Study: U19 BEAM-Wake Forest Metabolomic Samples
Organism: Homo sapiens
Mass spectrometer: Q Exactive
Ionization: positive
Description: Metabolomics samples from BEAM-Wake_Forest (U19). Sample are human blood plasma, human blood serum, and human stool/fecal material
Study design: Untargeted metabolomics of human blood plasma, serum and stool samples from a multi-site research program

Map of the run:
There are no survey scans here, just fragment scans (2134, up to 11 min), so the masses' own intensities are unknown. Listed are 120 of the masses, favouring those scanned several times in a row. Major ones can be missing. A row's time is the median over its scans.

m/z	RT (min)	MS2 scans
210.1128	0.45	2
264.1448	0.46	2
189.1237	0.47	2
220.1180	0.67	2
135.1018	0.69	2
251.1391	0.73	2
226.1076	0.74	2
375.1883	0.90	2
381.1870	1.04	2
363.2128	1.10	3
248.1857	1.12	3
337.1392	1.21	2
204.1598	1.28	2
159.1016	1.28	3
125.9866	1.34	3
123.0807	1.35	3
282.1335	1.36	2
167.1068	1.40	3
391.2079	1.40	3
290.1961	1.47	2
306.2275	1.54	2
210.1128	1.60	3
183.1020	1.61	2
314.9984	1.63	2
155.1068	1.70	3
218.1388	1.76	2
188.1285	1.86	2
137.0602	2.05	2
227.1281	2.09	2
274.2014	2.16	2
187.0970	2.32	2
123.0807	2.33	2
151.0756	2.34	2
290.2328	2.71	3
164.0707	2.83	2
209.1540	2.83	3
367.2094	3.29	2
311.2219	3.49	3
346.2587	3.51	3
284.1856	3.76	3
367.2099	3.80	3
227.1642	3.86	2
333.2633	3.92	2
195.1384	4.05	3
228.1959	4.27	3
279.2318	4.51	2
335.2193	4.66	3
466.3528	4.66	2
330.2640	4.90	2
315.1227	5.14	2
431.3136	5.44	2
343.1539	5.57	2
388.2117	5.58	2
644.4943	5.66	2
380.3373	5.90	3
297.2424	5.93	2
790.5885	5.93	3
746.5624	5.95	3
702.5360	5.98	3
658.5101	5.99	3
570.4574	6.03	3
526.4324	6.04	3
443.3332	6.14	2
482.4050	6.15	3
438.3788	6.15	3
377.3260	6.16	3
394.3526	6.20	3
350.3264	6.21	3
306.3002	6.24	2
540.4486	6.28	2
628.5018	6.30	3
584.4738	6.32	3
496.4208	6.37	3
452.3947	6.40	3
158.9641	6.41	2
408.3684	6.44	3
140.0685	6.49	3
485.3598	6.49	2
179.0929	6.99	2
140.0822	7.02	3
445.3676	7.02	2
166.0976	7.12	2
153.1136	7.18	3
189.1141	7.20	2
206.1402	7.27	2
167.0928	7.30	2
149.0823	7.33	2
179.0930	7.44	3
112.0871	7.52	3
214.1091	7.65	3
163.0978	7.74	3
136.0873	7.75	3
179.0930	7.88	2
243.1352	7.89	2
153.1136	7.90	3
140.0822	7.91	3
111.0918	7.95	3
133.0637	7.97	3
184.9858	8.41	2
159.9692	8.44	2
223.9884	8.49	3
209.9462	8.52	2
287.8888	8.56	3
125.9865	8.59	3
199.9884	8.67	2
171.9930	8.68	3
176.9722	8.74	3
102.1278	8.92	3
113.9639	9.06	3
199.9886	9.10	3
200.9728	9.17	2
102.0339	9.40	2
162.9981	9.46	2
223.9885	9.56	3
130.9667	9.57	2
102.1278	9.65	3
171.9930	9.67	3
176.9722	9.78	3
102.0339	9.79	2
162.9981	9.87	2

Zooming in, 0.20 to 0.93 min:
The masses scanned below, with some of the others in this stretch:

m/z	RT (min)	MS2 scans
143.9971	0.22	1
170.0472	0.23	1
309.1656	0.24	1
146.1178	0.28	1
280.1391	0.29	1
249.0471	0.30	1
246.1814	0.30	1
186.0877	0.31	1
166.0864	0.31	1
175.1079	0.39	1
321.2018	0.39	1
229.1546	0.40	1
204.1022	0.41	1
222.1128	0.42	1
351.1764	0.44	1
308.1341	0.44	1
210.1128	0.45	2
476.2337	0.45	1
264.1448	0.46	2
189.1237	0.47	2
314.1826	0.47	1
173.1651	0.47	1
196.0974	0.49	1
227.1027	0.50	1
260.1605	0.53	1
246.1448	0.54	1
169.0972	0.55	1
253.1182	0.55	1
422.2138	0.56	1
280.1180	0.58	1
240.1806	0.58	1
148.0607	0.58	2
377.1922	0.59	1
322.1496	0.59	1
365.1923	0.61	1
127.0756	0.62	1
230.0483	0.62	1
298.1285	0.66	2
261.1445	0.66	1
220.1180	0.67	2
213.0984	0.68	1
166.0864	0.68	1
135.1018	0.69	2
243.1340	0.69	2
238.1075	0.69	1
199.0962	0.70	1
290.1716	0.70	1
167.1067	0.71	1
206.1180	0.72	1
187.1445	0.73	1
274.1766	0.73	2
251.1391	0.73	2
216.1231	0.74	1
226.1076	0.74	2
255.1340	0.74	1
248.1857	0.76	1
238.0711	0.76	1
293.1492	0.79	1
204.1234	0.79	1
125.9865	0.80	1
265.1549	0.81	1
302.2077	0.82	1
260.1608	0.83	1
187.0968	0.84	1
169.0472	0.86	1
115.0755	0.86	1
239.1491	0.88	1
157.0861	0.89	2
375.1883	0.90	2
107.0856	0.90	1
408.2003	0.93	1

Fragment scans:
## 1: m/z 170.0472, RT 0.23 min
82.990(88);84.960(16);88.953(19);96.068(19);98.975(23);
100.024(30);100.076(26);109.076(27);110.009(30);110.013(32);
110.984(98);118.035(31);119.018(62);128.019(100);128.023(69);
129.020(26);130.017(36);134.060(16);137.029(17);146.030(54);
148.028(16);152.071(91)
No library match. No formula scored well. Low-mass fragments fit 109.076 C6H9N2+.

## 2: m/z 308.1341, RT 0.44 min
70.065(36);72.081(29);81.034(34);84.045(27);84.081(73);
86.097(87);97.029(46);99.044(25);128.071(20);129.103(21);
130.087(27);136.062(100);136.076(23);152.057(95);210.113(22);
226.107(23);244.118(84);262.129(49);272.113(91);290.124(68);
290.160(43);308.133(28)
Composition C12H22NO8+; not identified further. This scan alone may not settle the call. Estimated probability 0.97.
Peaks:
  81.034: C5H5O+
  97.029: C5H5O2+
  99.044: C5H7O2+
  210.113: C11H16NO3+
  226.107: C11H16NO4+
  244.118: C11H18NO5+
  262.129: C11H20NO6+
  272.113: C12H18NO6+
  290.124: C12H20NO7+
  308.133: C12H22NO8+ (precursor)

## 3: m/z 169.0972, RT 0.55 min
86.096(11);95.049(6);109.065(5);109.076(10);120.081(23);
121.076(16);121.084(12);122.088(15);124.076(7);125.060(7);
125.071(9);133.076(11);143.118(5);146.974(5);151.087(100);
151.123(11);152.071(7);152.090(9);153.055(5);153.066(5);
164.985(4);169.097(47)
Composition C8H13N2O2+; not identified further. Estimated probability 1.00. Likely class: Diazines.
Peaks:
  86.096: C5H12N+
  95.049: C6H7O+
  109.065: C7H9O+
  109.076: C6H9N2+
  121.076: C7H9N2+
  124.076: C7H10NO+
  125.060: C7H9O2+
  125.071: C6H9N2O+
  133.076: C8H9N2+
  151.087: C8H11N2O+
  152.071: C8H10NO2+
  153.066: C7H9N2O2+
  169.097: C8H13N2O2+ (precursor)

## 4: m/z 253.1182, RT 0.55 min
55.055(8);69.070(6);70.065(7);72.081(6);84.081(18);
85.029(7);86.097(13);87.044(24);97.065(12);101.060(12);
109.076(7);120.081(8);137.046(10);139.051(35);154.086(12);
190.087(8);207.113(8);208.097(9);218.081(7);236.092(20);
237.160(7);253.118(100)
Composition C12H17N2O4+; not identified further. Estimated probability 0.99.
Peaks:
  55.055: C4H7+
  69.070: C5H9+
  70.065: C4H8N+
  72.081: C4H10N+
  84.081: C5H10N+
  85.029: C4H5O2+
  86.097: C5H12N+
  87.044: C4H7O2+
  97.065: C6H9O+
  101.060: C5H9O2+
  109.076: C6H9N2+
  120.081: C8H10N+
  139.051: C6H7N2O2+
  154.086: C8H12NO2+
  190.087: C11H12NO2+
  207.113: C11H15N2O2+
  208.097: C11H14NO3+
  218.081: C12H12NO3+
  236.092: C12H14NO4+
  253.118: C12H17N2O4+ (precursor)

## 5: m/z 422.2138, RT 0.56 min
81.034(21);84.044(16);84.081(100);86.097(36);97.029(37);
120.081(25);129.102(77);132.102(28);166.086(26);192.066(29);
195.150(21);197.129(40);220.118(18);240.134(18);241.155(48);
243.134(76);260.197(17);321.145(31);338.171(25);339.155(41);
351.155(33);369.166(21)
Ion formula probably C17H32N3O9+. Another ion of the same compound would help confirm this. Estimated probability 0.80.
Peaks:
  81.034: C5H5O+
  84.044: C4H6NO+
  84.081: C5H10N+
  86.097: C5H12N+
  97.029: C5H5O2+
  120.081: C8H10N+
  129.102: C6H13N2O+
  132.102: C6H14NO2+
  166.086: C9H12NO2+
  192.066: C10H10NO3+
  195.150: C11H19N2O+
  197.129: C10H17N2O2+
  220.118: C9H18NO5+
  240.134: C11H18N3O3+
  241.155: C12H21N2O3+
  243.134: C11H19N2O4+
  260.197: C12H26N3O3+
  321.145: C16H21N2O5+
  338.171: C16H24N3O5+
  339.155: C16H23N2O6+
  351.155: C17H23N2O6+
  369.166: C17H25N2O7+

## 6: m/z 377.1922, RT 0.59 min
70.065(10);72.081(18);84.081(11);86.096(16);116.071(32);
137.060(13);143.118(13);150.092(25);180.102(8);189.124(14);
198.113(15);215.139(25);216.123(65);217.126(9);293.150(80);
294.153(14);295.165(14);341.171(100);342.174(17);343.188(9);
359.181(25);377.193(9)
C16H29N2O8+; most likely C16H28N2O8 as [M+H]+. No structure assigned. Estimated probability 0.88. Likely class: Carboxylic acids and derivatives.
Peaks:
  70.065: C4H8N+
  72.081: C4H10N+
  84.081: C5H10N+
  86.096: C5H12N+
  116.071: C5H10NO2+
  137.060: C8H9O2+
  143.118: C7H15N2O+
  150.092: C9H12NO+
  180.102: C10H14NO2+
  189.124: C8H17N2O3+
  198.113: C10H16NO3+
  215.139: C10H19N2O3+
  216.123: C10H18NO4+
  293.150: C15H21N2O4+
  295.165: C15H23N2O4+
  341.171: C16H25N2O6+
  359.181: C16H27N2O7+
  377.193: C16H29N2O8+ (precursor)
Chance of each structure for C16H28N2O8 [M+H]+:
  CC(C)C(NCC(=O)C(O)C(O)C(O)CO)C(=O)N1CCCC1C(=O)O (in silico) 0.09
  CC(C)C(NCC1(O)OC(CO)C(O)C1O)C(=O)N1CCCC1C(=O)O (in silico) 0.05
  something else 0.86

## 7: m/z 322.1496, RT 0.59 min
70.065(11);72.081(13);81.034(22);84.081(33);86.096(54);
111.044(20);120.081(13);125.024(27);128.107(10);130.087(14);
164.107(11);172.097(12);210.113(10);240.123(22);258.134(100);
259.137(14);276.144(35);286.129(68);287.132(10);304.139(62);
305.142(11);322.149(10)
C13H24NO8+; most likely C13H23NO8 as [M+H]+. No structure assigned. Estimated probability 0.98. Likely class: Carboxylic acids and derivatives.
Peaks:
  70.065: C4H8N+
  72.081: C4H10N+
  81.034: C5H5O+
  84.081: C5H10N+
  86.096: C5H12N+
  111.044: C6H7O2+
  120.081: C8H10N+
  125.024: C6H5O3+
  128.107: C7H14NO+
  130.087: C6H12NO2+
  164.107: C10H14NO+
  172.097: C8H14NO3+
  210.113: C11H16NO3+
  240.123: C12H18NO4+
  258.134: C12H20NO5+
  276.144: C12H22NO6+
  286.129: C13H20NO6+
  304.139: C13H22NO7+
  322.149: C13H24NO8+ (precursor)

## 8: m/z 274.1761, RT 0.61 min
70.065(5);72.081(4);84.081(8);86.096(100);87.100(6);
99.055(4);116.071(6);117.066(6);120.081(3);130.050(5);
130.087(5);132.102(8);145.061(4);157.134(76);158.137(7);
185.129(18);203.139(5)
C12H24N3O4+; most likely C12H23N3O4 as [M+H]+. No structure assigned. Estimated probability 0.95. Likely class: Polypeptides.
Peaks:
  70.065: C4H8N+
  72.081: C4H10N+
  84.081: C5H10N+
  86.096: C5H12N+
  116.071: C5H10NO2+
  117.066: C4H9N2O2+
  130.050: C5H8NO3+
  130.087: C6H12NO2+
  132.102: C6H14NO2+
  145.061: C5H9N2O3+
  157.134: C8H17N2O+
  185.129: C9H17N2O2+
  203.139: C9H19N2O3+
Chance of each structure for C12H23N3O4 [M+H]+:
  Ile-Ala-Ala, CCC(C)C(N)C(=O)NC(C)C(=O)NC(C)C(=O)O 0.15
  Leu-Ala-Ala, CC(C)CC(N)C(=O)NC(C)C(=O)NC(C)C(=O)O 0.11
  something else 0.74

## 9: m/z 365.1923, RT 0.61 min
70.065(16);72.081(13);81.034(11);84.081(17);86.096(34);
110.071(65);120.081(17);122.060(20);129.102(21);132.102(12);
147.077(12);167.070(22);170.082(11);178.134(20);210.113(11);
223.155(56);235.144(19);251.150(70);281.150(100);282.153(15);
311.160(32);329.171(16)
Ion formula probably C15H29N2O8+. Estimated probability 0.52.
Peaks:
  70.065: C4H8N+
  72.081: C4H10N+
  81.034: C5H5O+
  84.081: C5H10N+
  86.096: C5H12N+
  120.081: C8H10N+
  122.060: C7H8NO+
  129.102: C6H13N2O+
  132.102: C6H14NO2+
  147.077: C5H11N2O3+
  167.070: C9H11O3+
  170.082: C8H12NO3+
  235.144: C13H19N2O2+
  251.150: C11H23O6+
  281.150: C14H21N2O4+
  311.160: C15H23N2O5+
  329.171: C15H25N2O6+

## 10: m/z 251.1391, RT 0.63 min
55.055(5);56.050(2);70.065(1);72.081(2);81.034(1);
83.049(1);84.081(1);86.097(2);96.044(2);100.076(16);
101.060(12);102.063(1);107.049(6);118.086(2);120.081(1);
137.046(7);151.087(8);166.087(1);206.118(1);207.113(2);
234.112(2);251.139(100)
Composition C13H19N2O3+; not identified further. Estimated probability 0.97.
Peaks:
  55.055: C4H7+
  56.050: C3H6N+
  70.065: C4H8N+
  72.081: C4H10N+
  81.034: C5H5O+
  83.049: C5H7O+
  84.081: C5H10N+
  86.097: C5H12N+
  96.044: C5H6NO+
  100.076: C5H10NO+
  101.060: C5H9O2+
  107.049: C7H7O+
  118.086: C5H12NO2+
  120.081: C8H10N+
  151.087: C8H11N2O+
  166.087: C9H12NO2+
  206.118: C12H16NO2+
  207.113: C11H15N2O2+
  234.112: C13H16NO3+
  251.139: C13H19N2O3+ (precursor)

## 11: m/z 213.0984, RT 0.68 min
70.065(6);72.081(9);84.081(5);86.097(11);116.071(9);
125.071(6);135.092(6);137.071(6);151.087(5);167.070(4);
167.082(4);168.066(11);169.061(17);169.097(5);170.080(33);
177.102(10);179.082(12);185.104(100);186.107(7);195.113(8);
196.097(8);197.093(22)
C8H13N4O3+; most likely C8H12N4O3 as [M+H]+. No structure assigned. Estimated probability 0.91.
Peaks:
  70.065: C4H8N+
  72.081: C4H10N+
  84.081: C5H10N+
  86.097: C5H12N+
  116.071: C5H10NO2+
  125.071: C6H9N2O+
  137.071: C7H9N2O+
  169.061: C7H9N2O3+
  170.080: C6H10N4O2+•
  185.104: C7H13N4O2+
Chance of each structure for C8H12N4O3 [M+H]+:
  CN(C=O)c1c(N)n(C)c(=O)n(C)c1=O 0.48
  something else 0.52

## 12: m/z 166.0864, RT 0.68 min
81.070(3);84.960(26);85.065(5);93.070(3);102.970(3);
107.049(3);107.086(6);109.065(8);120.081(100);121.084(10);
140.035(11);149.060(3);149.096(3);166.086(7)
Tentative: Phenylalanine (C9H11NO2, [M+H]+), NC(Cc1ccccc1)C(=O)O, or a close isomer. Belongs to Organic acids and derivatives / Carboxylic acids and derivatives.
Peaks:
  93.070: C7H9+
  107.049: C7H7O+
  120.081: C8H10N+
  149.060: C9H9O2+
  166.086: C9H12NO2+ (precursor)

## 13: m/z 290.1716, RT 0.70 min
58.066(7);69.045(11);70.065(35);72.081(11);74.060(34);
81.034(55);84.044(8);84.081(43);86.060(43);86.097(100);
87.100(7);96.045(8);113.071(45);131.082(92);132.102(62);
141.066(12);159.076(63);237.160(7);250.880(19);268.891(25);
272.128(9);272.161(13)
C12H24N3O5+; most likely C12H23N3O5 as [M+H]+. No structure assigned. Estimated probability 0.96. Likely class: Carboxylic acids and derivatives.
Peaks:
  58.066: C3H8N+
  69.045: C3H5N2+
  70.065: C4H8N+
  72.081: C4H10N+
  74.060: C3H8NO+
  81.034: C5H5O+
  84.044: C4H6NO+
  84.081: C5H10N+
  86.060: C4H8NO+
  86.097: C5H12N+
  96.045: C5H6NO+
  113.071: C5H9N2O+
  131.082: C5H11N2O2+
  132.102: C6H14NO2+
  141.066: C6H9N2O2+
  159.076: C6H11N2O3+
  272.161: C12H22N3O4+
Chance of each structure for C12H23N3O5 [M+H]+:
  Gly-Thr-Leu, CC(C)CC(NC(=O)C(NC(=O)CN)C(C)O)C(=O)O 0.14
  Gly-Thr-Ile, CCC(C)C(NC(=O)C(NC(=O)CN)C(C)O)C(=O)O 0.03
  something else 0.83

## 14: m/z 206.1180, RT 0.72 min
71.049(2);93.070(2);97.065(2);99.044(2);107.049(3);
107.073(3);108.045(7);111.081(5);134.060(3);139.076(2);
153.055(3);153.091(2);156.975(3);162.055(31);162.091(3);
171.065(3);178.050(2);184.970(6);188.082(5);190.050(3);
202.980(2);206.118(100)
Composition C12H16NO2+; not identified further. This scan alone may not settle the call. Estimated probability 0.92.
Peaks:
  71.049: C4H7O+
  93.070: C7H9+
  97.065: C6H9O+
  99.044: C5H7O2+
  107.049: C7H7O+
  107.073: C7H9N+•
  108.045: C6H6NO+
  111.081: C7H11O+
  134.060: C8H8NO+
  139.076: C8H11O2+
  153.091: C9H13O2+
  162.055: C9H8NO2+
  162.091: C10H12NO+
  206.118: C12H16NO2+ (precursor)

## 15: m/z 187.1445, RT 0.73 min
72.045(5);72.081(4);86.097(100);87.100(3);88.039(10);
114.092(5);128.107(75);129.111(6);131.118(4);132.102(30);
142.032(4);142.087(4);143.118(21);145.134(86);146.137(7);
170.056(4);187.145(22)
[M+H]+ of C9H18N2O2. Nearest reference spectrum N-(5-acetamidopentyl)acetamide, CC(=O)NCCCCCNC(C)=O; the fit is partial, so an isomer is as likely.
Peaks:
  72.045: C3H6NO+
  72.081: C4H10N+
  86.097: C5H12N+
  114.092: C6H12NO+
  128.107: C7H14NO+
  131.118: C6H15N2O+
  145.134: C7H17N2O+
  187.145: C9H19N2O2+ (precursor)

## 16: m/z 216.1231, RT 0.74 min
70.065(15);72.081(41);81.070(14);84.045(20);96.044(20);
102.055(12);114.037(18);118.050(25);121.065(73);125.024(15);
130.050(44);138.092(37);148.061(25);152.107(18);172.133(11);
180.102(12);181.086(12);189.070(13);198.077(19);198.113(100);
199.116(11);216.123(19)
C10H18NO4+; most likely C10H17NO4 as [M+H]+. No structure assigned. Estimated probability 0.92.
Peaks:
  70.065: C4H8N+
  72.081: C4H10N+
  81.070: C6H9+
  84.045: C4H6NO+
  96.044: C5H6NO+
  102.055: C4H8NO2+
  118.050: C4H8NO3+
  121.065: C8H9O+
  130.050: C5H8NO3+
  138.092: C8H12NO+
  148.061: C5H10NO4+
  152.107: C9H14NO+
  172.133: C9H18NO2+
  180.102: C10H14NO2+
  181.086: C10H13O3+
  198.113: C10H16NO3+
  216.123: C10H18NO4+ (precursor)

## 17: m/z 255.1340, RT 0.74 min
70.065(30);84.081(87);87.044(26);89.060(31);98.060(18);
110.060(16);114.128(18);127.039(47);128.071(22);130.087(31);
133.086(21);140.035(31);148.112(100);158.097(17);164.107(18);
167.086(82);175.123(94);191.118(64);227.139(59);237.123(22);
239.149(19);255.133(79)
C12H19N2O4+; most likely C12H18N2O4 as [M+H]+. No structure assigned. Estimated probability 0.76. Likely class: Carboxylic acids and derivatives.
Peaks:
  70.065: C4H8N+
  84.081: C5H10N+
  87.044: C4H7O2+
  89.060: C4H9O2+
  98.060: C5H8NO+
  110.060: C6H8NO+
  114.128: C7H16N+
  127.039: C6H7O3+
  128.071: C6H10NO2+
  130.087: C6H12NO2+
  133.086: C6H13O3+
  140.035: C6H6NO3+
  148.112: C10H14N+
  158.097: C11H12N+
  164.107: C10H14NO+
  175.123: C11H15N2+
  191.118: C11H15N2O+
  227.139: C11H19N2O3+
  237.123: C12H17N2O3+
  255.133: C12H19N2O4+ (precursor)

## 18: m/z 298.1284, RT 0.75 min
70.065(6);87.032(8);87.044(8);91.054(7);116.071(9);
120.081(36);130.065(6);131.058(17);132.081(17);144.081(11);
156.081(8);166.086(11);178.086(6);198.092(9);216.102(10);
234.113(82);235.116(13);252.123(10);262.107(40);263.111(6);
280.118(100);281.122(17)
C14H20NO6+; most likely C14H19NO6 as [M+H]+. No structure assigned. Estimated probability 0.96.
Peaks:
  70.065: C4H8N+
  87.044: C4H7O2+
  91.054: C7H7+
  116.071: C5H10NO2+
  120.081: C8H10N+
  130.065: C9H8N+
  132.081: C9H10N+
  144.081: C10H10N+
  156.081: C11H10N+
  166.086: C9H12NO2+
  178.086: C10H12NO2+
  198.092: C13H12NO+
  216.102: C13H14NO2+
  234.113: C13H16NO3+
  252.123: C13H18NO4+
  262.107: C14H16NO4+
  280.118: C14H18NO5+
Chance of each structure for C14H19NO6 [M+H]+:
  O=C(O)C(Cc1ccccc1)NCC1(O)OCC(O)C1O 0.24
  O=C(O)C(Cc1ccccc1)NCC(=O)C(O)C(O)CO 0.19
  something else 0.57

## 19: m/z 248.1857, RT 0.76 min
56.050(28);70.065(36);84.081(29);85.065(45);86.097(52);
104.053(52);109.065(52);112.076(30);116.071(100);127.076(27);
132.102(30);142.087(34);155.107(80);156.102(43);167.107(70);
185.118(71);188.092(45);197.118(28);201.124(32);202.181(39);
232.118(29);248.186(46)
Ion formula probably C12H26NO4+. Estimated probability 0.78.
Peaks:
  85.065: C5H9O+
  109.065: C7H9O+
  127.076: C7H11O2+
  155.107: C9H15O2+
  167.107: C10H15O2+
  185.118: C10H17O3+
  202.181: C11H24NO2+
  248.186: C12H26NO4+ (precursor)

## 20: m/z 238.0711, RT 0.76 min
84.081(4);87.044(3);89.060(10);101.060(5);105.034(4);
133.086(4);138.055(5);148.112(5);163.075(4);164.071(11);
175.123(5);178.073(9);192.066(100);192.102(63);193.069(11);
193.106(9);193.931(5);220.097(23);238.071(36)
C11H12NO5+; most likely C11H11NO5 as [M+H]+. No structure assigned. Estimated probability 0.92.
Peaks:
  101.060: C5H9O2+
  138.055: C7H8NO2+
  164.071: C9H10NO2+
  192.066: C10H10NO3+
  238.071: C11H12NO5+ (precursor)

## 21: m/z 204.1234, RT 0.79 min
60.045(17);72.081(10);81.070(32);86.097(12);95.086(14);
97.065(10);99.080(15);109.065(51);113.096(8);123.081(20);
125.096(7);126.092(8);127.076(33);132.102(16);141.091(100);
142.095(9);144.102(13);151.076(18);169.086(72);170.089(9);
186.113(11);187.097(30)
Composition C9H18NO4+; not identified further. Estimated probability 1.00.
Peaks:
  81.070: C6H9+
  95.086: C7H11+
  97.065: C6H9O+
  99.080: C6H11O+
  109.065: C7H9O+
  113.096: C7H13O+
  123.081: C8H11O+
  125.096: C8H13O+
  127.076: C7H11O2+
  141.091: C8H13O2+
  151.076: C9H11O2+
  169.086: C9H13O3+
  186.113: C9H16NO3+
  187.097: C9H15O4+

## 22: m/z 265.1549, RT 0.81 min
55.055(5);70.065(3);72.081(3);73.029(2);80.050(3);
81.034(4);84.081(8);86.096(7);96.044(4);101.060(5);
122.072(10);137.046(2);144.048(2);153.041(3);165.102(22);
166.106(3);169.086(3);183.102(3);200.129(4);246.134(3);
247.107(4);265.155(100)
Ion formula probably C14H21N2O3+. This scan alone may not settle the call. Estimated probability 0.80.
Peaks:
  55.055: C4H7+
  70.065: C4H8N+
  72.081: C4H10N+
  73.029: C3H5O2+
  80.050: C5H6N+
  81.034: C5H5O+
  84.081: C5H10N+
  86.096: C5H12N+
  96.044: C5H6NO+
  101.060: C5H9O2+
  165.102: C9H13N2O+
  169.086: C9H13O3+
  183.102: C10H15O3+
  200.129: C10H18NO3+
  265.155: C14H21N2O3+ (precursor)

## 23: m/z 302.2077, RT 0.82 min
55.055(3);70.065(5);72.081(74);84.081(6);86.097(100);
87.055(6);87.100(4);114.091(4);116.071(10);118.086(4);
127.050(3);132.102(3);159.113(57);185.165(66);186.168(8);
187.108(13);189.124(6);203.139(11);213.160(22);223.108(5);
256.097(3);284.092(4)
Tentatively Val-Ala-Ile, CCC(C)C(NC(=O)C(C)NC(=O)C(N)C(C)C)C(=O)O or a related isomer (C14H27N3O4, [M+H]+). Estimated probability 0.51. Likely class: Polypeptides.
Peaks:
  70.065: C4H8N+
  72.081: C4H10N+
  84.081: C5H10N+
  86.097: C5H12N+
  87.055: C3H7N2O+
  114.091: C6H12NO+
  116.071: C5H10NO2+
  159.113: C7H15N2O2+
  185.165: C10H21N2O+
  187.108: C8H15N2O3+
  189.124: C8H17N2O3+
  203.139: C9H19N2O3+
  213.160: C11H21N2O2+

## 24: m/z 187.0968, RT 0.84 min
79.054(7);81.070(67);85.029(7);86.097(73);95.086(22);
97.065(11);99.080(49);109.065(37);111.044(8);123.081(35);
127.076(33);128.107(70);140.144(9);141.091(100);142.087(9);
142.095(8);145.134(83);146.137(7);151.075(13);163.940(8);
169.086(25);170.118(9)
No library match. No formula scored well. Losses from the precursor: H2O to 169.086, CH2O2 to 141.091, C2H4O2 to 127.076, CH2O2 + H2O to 123.081. Low-mass fragments fit 142.087 C7H12NO2+, 141.091 C8H13O2+, 127.076 C7H11O2+, 123.081 C8H11O+, 111.044 C6H7O2+, 109.065 C7H9O+, 99.080 C6H11O+, 97.065 C6H9O+, 95.086 C7H11+, 85.029 C4H5O2+, 81.070 C6H9+, 79.054 C6H7+.

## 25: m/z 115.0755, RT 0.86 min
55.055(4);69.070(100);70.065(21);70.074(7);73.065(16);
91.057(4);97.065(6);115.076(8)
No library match. No formula scored well. Losses from the precursor: C2H2O to 73.065, CH2O2 to 69.070. Low-mass fragments fit 97.065 C6H9O+, 73.065 C4H9O+, 70.065 C4H8N+, 69.070 C5H9+. Commonly read as 70.065 (proline immonium), though other structures fit.

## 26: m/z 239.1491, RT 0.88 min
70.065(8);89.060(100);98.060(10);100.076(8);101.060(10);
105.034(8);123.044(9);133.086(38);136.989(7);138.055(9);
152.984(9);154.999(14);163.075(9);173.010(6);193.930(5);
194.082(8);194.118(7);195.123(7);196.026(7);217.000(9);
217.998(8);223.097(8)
Composition C10H23O6+; not identified further. Estimated probability 0.94. Likely class: Organooxygen compounds. Possibly formed in the source.
Peaks:
  89.060: C4H9O2+
  101.060: C5H9O2+
  105.034: C7H5O+
  123.044: C7H7O2+
  133.086: C6H13O3+
  195.123: C8H19O5+

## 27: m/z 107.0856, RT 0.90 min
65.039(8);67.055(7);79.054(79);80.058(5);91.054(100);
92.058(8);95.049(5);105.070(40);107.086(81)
Composition C8H11+; not identified further. Estimated probability 1.00.
Peaks:
  65.039: C5H5+
  67.055: C5H7+
  79.054: C6H7+
  91.054: C7H7+
  107.086: C8H11+ (precursor)

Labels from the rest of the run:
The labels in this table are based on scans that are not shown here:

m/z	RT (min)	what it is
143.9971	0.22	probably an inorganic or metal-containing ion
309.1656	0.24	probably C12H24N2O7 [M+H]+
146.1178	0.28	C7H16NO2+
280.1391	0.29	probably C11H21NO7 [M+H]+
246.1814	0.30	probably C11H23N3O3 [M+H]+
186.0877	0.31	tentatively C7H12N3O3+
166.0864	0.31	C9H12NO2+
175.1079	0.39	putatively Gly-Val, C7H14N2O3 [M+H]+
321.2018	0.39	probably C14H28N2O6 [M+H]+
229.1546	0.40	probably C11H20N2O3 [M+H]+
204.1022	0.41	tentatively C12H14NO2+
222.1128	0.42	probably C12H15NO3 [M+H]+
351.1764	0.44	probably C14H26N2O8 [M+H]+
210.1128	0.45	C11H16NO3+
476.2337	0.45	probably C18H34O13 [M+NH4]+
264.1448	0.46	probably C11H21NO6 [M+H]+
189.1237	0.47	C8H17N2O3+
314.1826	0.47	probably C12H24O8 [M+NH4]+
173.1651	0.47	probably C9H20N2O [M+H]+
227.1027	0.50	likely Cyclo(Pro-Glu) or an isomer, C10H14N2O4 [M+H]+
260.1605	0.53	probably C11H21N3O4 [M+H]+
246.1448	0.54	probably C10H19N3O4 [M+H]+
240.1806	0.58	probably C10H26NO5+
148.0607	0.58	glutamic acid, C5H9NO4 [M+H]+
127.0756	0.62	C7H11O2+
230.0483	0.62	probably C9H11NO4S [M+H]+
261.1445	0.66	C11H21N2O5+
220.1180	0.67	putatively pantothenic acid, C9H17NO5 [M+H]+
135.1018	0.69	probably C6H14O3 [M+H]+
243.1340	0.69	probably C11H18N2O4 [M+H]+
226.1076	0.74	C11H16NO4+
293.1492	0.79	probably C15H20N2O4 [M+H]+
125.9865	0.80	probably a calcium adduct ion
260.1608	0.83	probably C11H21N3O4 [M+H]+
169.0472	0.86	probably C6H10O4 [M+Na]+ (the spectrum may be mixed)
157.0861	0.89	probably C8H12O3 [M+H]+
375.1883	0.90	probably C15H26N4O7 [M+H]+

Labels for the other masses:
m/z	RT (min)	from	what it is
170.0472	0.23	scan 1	no label
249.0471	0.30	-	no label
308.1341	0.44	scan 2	probably C12H22NO8+
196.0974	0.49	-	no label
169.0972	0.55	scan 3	C8H13N2O2+
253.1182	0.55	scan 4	C12H17N2O4+
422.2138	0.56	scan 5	tentatively C17H32N3O9+
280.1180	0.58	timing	probably [M+H-H2O]+ of the molecule that gives 298.1285 (C14H19NO6)
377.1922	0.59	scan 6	probably C16H28N2O8 [M+H]+
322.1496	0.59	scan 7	probably C13H23NO8 [M+H]+
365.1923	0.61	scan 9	tentatively C15H29N2O8+
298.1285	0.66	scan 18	probably C14H19NO6 [M+H]+
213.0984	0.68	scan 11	probably C8H12N4O3 [M+H]+
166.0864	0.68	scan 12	tentatively Phenylalanine or an isomer, C9H11NO2 [M+H]+
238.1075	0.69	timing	probably [M+H-NH3]+ of the molecule that gives 255.1340 (C12H18N2O4)
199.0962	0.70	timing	probably [M+H-NH3]+ of the molecule that gives 216.1231 (C10H17NO4)
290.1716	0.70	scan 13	probably C12H23N3O5 [M+H]+
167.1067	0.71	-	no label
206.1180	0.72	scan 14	probably C12H16NO2+
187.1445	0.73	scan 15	tentatively N-(5-acetamidopentyl)acetamide or an isomer, C9H18N2O2 [M+H]+
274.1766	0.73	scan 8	probably C12H23N3O4 [M+H]+
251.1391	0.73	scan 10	C13H19N2O3+
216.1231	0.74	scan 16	probably C10H17NO4 [M+H]+
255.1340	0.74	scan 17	probably C12H18N2O4 [M+H]+
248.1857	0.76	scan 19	tentatively C12H26NO4+
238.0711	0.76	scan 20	probably C11H11NO5 [M+H]+
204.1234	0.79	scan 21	C9H18NO4+
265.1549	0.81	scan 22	tentatively C14H21N2O3+
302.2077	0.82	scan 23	tentatively Val-Ala-Ile or an isomer, C14H27N3O4 [M+H]+
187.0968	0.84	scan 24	no label
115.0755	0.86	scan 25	no label
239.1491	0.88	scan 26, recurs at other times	C10H23O6+ (perhaps background, or a peak's tail)
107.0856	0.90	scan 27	C8H11+
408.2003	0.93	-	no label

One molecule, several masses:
- At 0.66 min, 2 masses probably come from one molecule, C14H19NO6: 298.1285 [M+H]+ and 280.1180 [M+H-H2O]+.
- At 0.74 min, 2 masses probably come from one molecule, C10H17NO4: 216.1231 [M+H]+ and 199.0962 [M+H-NH3]+.
- At 0.74 min, 2 masses probably come from one molecule, C12H18N2O4: 255.1340 [M+H]+ and 238.1075 [M+H-NH3]+.